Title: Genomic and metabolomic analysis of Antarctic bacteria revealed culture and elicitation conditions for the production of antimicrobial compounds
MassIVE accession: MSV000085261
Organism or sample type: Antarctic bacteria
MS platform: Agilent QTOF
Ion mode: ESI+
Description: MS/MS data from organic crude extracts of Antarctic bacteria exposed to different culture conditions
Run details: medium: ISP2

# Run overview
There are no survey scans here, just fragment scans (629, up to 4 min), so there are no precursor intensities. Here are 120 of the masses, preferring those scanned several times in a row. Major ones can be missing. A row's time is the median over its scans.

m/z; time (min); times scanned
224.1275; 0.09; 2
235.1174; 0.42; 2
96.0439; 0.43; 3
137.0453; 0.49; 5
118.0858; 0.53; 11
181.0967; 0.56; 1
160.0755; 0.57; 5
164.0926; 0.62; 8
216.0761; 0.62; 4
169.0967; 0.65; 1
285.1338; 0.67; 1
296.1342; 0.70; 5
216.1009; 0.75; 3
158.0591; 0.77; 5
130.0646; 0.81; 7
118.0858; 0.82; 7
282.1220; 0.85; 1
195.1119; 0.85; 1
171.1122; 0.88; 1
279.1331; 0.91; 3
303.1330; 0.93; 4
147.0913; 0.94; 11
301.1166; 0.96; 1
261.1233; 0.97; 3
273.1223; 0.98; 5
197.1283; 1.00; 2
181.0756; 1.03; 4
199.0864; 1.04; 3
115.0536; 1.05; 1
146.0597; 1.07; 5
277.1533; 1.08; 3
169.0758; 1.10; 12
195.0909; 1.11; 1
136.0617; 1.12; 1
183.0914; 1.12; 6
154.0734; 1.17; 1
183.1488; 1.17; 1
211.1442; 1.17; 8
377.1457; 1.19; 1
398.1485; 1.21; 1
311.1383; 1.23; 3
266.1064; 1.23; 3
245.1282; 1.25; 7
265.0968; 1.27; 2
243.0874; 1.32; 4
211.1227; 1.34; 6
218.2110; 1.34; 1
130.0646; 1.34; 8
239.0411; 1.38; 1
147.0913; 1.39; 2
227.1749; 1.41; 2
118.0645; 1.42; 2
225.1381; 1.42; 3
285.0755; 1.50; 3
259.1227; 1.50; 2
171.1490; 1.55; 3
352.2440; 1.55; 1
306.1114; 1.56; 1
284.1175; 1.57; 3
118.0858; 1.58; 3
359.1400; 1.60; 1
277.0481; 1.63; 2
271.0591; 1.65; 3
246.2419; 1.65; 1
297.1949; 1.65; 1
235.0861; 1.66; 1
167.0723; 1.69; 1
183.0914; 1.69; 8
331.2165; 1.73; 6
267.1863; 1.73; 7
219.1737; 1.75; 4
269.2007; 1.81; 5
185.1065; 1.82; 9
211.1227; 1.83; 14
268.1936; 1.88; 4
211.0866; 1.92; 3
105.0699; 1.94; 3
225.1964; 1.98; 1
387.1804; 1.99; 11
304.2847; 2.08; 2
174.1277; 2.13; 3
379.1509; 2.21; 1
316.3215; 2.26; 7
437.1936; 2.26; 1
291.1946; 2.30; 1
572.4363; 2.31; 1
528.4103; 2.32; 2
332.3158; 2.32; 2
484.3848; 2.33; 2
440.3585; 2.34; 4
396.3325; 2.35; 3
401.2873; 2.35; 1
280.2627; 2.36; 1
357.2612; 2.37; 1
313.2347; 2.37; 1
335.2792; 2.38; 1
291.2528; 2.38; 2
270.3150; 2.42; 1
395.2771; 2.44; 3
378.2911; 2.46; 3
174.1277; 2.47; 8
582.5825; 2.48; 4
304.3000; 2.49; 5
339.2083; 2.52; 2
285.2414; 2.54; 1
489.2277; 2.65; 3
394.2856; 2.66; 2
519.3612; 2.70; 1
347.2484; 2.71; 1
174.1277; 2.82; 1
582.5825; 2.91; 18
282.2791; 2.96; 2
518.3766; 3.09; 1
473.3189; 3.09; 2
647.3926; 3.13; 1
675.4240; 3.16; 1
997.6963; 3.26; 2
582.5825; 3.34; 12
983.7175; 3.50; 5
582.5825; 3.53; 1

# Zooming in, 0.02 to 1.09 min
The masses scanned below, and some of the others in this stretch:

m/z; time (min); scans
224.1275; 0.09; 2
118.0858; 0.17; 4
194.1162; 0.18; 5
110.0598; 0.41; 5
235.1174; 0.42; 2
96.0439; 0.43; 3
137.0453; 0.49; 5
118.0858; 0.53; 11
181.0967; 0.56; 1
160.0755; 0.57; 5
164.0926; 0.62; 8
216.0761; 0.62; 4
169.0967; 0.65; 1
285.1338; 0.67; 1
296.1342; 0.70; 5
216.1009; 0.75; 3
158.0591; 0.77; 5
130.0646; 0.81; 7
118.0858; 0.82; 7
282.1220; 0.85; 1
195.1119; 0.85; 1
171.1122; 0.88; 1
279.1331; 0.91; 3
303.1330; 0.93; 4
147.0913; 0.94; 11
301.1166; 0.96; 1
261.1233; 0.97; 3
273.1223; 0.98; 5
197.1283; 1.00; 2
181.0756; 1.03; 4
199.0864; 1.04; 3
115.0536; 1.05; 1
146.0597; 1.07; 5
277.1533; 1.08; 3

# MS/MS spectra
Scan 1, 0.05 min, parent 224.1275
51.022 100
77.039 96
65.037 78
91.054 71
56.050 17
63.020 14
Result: Ion formula C12H18NO3+; adduct and structure open. This scan alone may not settle the call. Confidence 0.96.
Peaks:
91.054 C7H7+
77.039 C6H5+
65.037 C5H5+
56.050 C3H6N+
51.022 C4H3+

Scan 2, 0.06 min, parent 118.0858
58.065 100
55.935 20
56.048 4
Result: Ion formula C5H12NO2+; adduct and structure open. Confidence 0.92.
Peaks:
58.065 C3H8N+ (loss of C2H4O2)

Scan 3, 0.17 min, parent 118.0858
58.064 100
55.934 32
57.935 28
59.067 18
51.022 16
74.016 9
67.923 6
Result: Ion formula C5H12NO2+; adduct and structure open. Confidence 0.94.
Peaks:
58.064 C3H8N+ (loss of C2H4O2)
51.022 C4H3+

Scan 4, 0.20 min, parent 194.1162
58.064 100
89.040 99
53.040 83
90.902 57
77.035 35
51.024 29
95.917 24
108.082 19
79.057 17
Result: Ion C11H16NO2+, likely [M+H]+ of C11H15NO2; structure open. Confidence 0.96.
Structure candidates for C11H15NO2 [M+H]+, most likely first:
3,4-Methylenedioxy-N-methylamphetamine (MDMA), CNC(C)Cc1ccc2c(c1)OCO2 (35%)
CC#CCOC(=O)C1=CCCN(C)C1 (3%)
other (62%)
Peaks:
89.040 C7H5+
58.064 C3H8N+
53.040 C4H5+
51.024 C4H3+

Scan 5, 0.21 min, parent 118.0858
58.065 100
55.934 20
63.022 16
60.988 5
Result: Ion formula C5H12NO2+; adduct and structure open. Confidence 0.99.
Peaks:
58.065 C3H8N+ (loss of C2H4O2)

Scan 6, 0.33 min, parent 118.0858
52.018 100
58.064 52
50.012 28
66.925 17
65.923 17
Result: Ion formula C5H12NO2+; adduct and structure open. Confidence 0.98.
Peaks:
58.064 C3H8N+ (loss of C2H4O2)
52.018 C3H2N+

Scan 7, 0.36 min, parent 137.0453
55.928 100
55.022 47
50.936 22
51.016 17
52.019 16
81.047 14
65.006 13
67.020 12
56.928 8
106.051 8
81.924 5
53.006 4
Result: Tentative composition C5H5N4O+. This scan alone may not settle the call. Some main peaks are unassigned, so the spectrum may be mixed.

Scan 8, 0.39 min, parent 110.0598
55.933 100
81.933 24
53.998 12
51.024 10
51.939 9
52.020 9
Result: Tentative composition C6H8NO+. Some main peaks are unassigned, so the spectrum may be mixed.

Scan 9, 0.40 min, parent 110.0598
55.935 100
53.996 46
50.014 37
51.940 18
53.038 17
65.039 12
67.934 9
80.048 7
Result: Ion C6H8NO+, likely [M+H]+ of C6H7NO; structure open. Some main peaks are unassigned, so the spectrum may be mixed.

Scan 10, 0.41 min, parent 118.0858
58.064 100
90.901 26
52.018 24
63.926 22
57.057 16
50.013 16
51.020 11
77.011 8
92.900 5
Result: Ion formula C5H12NO2+; adduct and structure open. Confidence 0.96.
Peaks:
58.064 C3H8N+ (loss of C2H4O2)
52.018 C3H2N+

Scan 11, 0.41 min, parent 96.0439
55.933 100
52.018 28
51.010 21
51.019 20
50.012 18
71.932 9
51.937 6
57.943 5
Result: Tentative composition C5H6NO+. Some main peaks are unassigned, so the spectrum may be mixed.

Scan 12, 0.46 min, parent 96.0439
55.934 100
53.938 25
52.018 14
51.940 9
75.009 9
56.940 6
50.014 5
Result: Tentative composition C5H6NO+. Some main peaks are unassigned, so the spectrum may be mixed.

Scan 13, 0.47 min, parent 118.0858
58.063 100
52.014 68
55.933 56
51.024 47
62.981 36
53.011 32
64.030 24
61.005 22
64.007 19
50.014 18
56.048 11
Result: Ion formula C5H12NO2+; adduct and structure open. This scan alone may not settle the call. Some main peaks are unassigned, so the spectrum may be mixed.

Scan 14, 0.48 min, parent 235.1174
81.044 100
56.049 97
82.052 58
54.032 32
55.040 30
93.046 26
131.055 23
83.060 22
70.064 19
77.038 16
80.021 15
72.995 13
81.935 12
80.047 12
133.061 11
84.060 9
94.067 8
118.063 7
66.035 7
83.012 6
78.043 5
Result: [M+H]+ of C11H14N4O2; a weak lead is Cyclo(his-pro), O=C1C(Cc2cnc[nH]2)N=C(O)C2CCCN12 or something close to it. Confidence 0.67. Likely class: Carboxylic acids and derivatives.
Structure candidates for C11H14N4O2 [M+H]+, most likely first:
Cyclo(his-pro), O=C1C(Cc2cnc[nH]2)N=C(O)C2CCCN12 (34%)
other (66%)
Peaks:
93.046 C5H5N2+
83.060 C4H7N2+
83.012 C4H3O2+
81.044 C4H5N2+
77.038 C6H5+
70.064 C4H8N+
66.035 C4H4N+
56.049 C3H6N+

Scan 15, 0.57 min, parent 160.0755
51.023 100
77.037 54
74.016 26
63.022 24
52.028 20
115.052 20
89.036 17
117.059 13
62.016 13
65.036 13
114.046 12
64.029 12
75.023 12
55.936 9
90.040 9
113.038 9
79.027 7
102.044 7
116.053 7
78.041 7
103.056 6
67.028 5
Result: Ion formula C10H10NO+; adduct and structure open. Confidence 1.00.
Peaks:
115.052 C9H7+ (loss of CH3NO)
113.038 C9H5+ (loss of CH5NO)
77.037 C6H5+ (loss of C4H5NO)
63.022 C5H3+ (loss of C5H7NO)
51.023 C4H3+

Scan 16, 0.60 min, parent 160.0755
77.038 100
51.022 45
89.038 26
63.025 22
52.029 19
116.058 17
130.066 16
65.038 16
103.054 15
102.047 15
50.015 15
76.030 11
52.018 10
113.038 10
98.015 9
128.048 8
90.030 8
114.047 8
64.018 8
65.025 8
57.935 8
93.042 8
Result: Ion formula C10H10NO+; adduct and structure open. Confidence 1.00.
Peaks:
130.066 C9H8N+ (loss of CH2O)
128.048 C9H6N+ (loss of CH4O)
113.038 C9H5+ (loss of CH5NO)
103.054 C8H7+ (loss of C2H3NO)
89.038 C7H5+ (loss of C3H5NO)
77.038 C6H5+ (loss of C4H5NO)
65.038 C5H5+ (loss of C5H5NO)
64.018 C4H2N+ (loss of C6H8O)
52.018 C3H2N+
51.022 C4H3+

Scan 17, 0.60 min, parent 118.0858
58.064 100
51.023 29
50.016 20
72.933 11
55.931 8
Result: Ion formula C5H12NO2+; adduct and structure open. Confidence 0.98.
Peaks:
58.064 C3H8N+ (loss of C2H4O2)
51.023 C4H3+

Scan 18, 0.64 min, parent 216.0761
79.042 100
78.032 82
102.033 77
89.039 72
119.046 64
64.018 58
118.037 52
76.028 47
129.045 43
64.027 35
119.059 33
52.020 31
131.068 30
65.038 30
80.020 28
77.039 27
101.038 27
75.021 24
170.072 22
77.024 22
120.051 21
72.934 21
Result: Tentative composition C11H10N3O2+. Confidence 0.68.
Structure candidates for C11H9N3O2 [M+H]+, most likely first:
Pirquinozol, O=c1[nH]c2ccccc2c2cc(CO)nn12 (26%)
other (74%)
Peaks:
170.072 C10H8N3+ (loss of CH2O2)
129.045 C8H5N2+ (loss of C3H5NO2)
119.059 C7H7N2+ (loss of C4H3NO2)
102.033 C7H4N+
101.038 C8H5+
89.039 C7H5+
78.032 C5H4N+
77.039 C6H5+
65.038 C5H5+
64.018 C4H2N+
52.020 C3H2N+

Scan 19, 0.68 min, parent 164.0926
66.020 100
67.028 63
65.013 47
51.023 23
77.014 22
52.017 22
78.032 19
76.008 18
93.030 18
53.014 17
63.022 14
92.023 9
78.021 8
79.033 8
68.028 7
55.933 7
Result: Ion formula C7H10N5+; adduct and structure open. Confidence 1.00.
Peaks:
92.023 C4H2N3+ (loss of C3H8N2)
77.014 C4HN2+ (loss of C3H9N3)
67.028 C3H3N2+ (loss of C4H7N3)
65.013 C3HN2+ (loss of C4H9N3)
53.014 C2HN2+
52.017 C3H2N+
51.023 C4H3+

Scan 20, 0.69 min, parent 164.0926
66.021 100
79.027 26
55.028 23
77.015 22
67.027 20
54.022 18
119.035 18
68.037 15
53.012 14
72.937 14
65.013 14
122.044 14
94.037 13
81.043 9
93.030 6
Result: Ion formula C7H10N5+; adduct and structure open. Confidence 1.00.
Peaks:
119.035 C5H3N4+ (loss of C2H7N)
81.043 C4H5N2+ (loss of C3H5N3)
79.027 C4H3N2+ (loss of C3H7N3)
65.013 C3HN2+ (loss of C4H9N3)
55.028 C2H3N2+
53.012 C2HN2+

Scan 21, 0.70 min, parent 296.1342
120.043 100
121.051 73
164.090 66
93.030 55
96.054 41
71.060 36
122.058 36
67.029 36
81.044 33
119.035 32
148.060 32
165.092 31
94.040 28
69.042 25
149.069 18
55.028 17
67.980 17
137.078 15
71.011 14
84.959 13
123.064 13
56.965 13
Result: Tentative: N6,N6-Dimethyladenosine (C12H17N5O4, [M+H]+), CN(C)c1ncnc2c1ncn2C1OC(CO)C(O)C1O, or a close isomer. Class: Nucleosides, nucleotides, and analogues > Purine nucleosides.
Peaks:
121.051 C5H5N4+
120.043 C7H6NO+
96.054 C4H6N3+
94.040 C4H4N3+
81.044 C4H5N2+
71.060 C3H7N2+
67.029 C3H3N2+
55.028 C2H3N2+

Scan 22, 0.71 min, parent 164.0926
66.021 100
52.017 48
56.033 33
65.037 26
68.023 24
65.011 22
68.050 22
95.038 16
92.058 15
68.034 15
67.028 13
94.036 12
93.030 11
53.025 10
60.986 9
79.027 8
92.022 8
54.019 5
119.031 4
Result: Ion C7H10N5+, likely [M+H]+ of C7H9N5; structure open. Confidence 0.93.
Structure candidates, most likely first:
6-dimethylaminopurine, CN(C)c1ncnc2nc[nH]c12 as [M+H]+ (39%)
3-ethyl-[1,2,4]triazolo[4,3-b]pyridazin-8-amine, CCc1nnc2c(N)ccnn12 as [M+H]+ (6%)
3,9-dimethyladenine, Cn1cnc2c(N)nc[n+](C)c21 as [M]+ (3%)
other (52%)
Peaks:
68.050 C4H6N+ (loss of C3H4N4)
67.028 C3H3N2+ (loss of C4H7N3)
52.017 C3H2N+

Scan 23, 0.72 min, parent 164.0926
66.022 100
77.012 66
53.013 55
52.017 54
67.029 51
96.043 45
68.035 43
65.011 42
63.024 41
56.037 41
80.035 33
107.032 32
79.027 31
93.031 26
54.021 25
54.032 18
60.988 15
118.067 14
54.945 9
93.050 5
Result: Ion C7H10N5+, likely [M+H]+ of C7H9N5; structure open. Confidence 0.93.
Structure candidates, most likely first:
6-dimethylaminopurine, CN(C)c1ncnc2nc[nH]c12 as [M+H]+ (39%)
3-ethyl-[1,2,4]triazolo[4,3-b]pyridazin-8-amine, CCc1nnc2c(N)ccnn12 as [M+H]+ (5%)
3,9-dimethyladenine, Cn1cnc2c(N)nc[n+](C)c21 as [M]+ (4%)
other (52%)
Peaks:
77.012 C4HN2+ (loss of C3H9N3)
67.029 C3H3N2+ (loss of C4H7N3)
53.013 C2HN2+
52.017 C3H2N+

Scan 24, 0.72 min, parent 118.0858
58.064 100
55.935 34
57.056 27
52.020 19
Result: Ion formula C5H12NO2+; adduct and structure open. Confidence 0.99.
Peaks:
58.064 C3H8N+ (loss of C2H4O2)
52.020 C3H2N+

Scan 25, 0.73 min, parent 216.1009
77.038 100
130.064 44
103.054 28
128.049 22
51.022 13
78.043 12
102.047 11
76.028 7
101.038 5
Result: Ion C13H14NO2+, likely [M+H]+ of C13H13NO2; structure open. Confidence 0.73.
Structure candidates for C13H13NO2 [M+H]+, most likely first:
prop-2-enyl 2-(1H-indol-3-yl)acetate, C=CCOC(=O)Cc1c[nH]c2ccccc12 (10%)
other (90%)
Peaks:
130.064 C9H8N+ (loss of C4H6O2)
128.049 C9H6N+ (loss of C4H8O2)
103.054 C8H7+
101.038 C8H5+
77.038 C6H5+
51.022 C4H3+

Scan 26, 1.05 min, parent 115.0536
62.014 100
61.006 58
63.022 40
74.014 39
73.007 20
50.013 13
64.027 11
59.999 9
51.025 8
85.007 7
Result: Tentative composition C9H7+. Possibly formed in the source. Confidence 0.87.
Peaks:
63.022 C5H3+ (loss of C4H4)

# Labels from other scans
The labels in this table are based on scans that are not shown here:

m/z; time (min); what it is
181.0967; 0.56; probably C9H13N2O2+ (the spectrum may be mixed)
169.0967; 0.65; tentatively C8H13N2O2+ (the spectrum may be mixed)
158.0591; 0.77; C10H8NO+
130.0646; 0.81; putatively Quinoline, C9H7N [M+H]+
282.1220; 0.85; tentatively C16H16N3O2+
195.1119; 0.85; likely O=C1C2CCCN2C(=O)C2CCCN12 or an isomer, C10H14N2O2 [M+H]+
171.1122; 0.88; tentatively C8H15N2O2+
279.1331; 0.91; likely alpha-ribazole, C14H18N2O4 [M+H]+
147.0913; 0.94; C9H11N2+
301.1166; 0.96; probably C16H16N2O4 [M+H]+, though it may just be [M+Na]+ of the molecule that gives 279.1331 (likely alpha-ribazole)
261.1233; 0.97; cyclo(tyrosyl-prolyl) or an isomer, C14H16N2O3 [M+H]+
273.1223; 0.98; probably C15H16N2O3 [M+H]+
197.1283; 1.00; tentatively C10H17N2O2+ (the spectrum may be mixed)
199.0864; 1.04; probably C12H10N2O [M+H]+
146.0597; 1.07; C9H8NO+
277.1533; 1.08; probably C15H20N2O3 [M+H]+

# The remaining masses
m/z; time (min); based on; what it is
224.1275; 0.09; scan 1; probably C12H18NO3+
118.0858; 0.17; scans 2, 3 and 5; C5H12NO2+
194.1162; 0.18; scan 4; probably C11H15NO2 [M+H]+
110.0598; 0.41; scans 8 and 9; probably C6H7NO [M+H]+ (the spectrum may be mixed)
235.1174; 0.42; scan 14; tentatively Cyclo(his-pro) or an isomer, C11H14N4O2 [M+H]+
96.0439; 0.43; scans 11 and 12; tentatively C5H6NO+ (the spectrum may be mixed)
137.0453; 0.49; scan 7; tentatively C5H5N4O+ (the spectrum may be mixed)
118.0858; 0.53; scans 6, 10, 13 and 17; C5H12NO2+
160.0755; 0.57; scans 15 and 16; C10H10NO+
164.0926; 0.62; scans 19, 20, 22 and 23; probably C7H9N5 [M+H]+
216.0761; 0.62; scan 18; tentatively C11H10N3O2+
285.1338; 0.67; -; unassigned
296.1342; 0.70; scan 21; tentatively N6,N6-Dimethyladenosine or an isomer, C12H17N5O4 [M+H]+
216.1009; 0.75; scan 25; probably C13H13NO2 [M+H]+
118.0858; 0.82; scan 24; C5H12NO2+
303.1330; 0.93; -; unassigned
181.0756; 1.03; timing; probably [M+H-H2O]+ of the molecule that gives 199.0864 (C12H10N2O)
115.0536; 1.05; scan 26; tentatively C9H7+

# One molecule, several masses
- At 1.04 min, 2 masses probably come from one molecule, C12H10N2O: 199.0864 [M+H]+ and 181.0756 [M+H-H2O]+.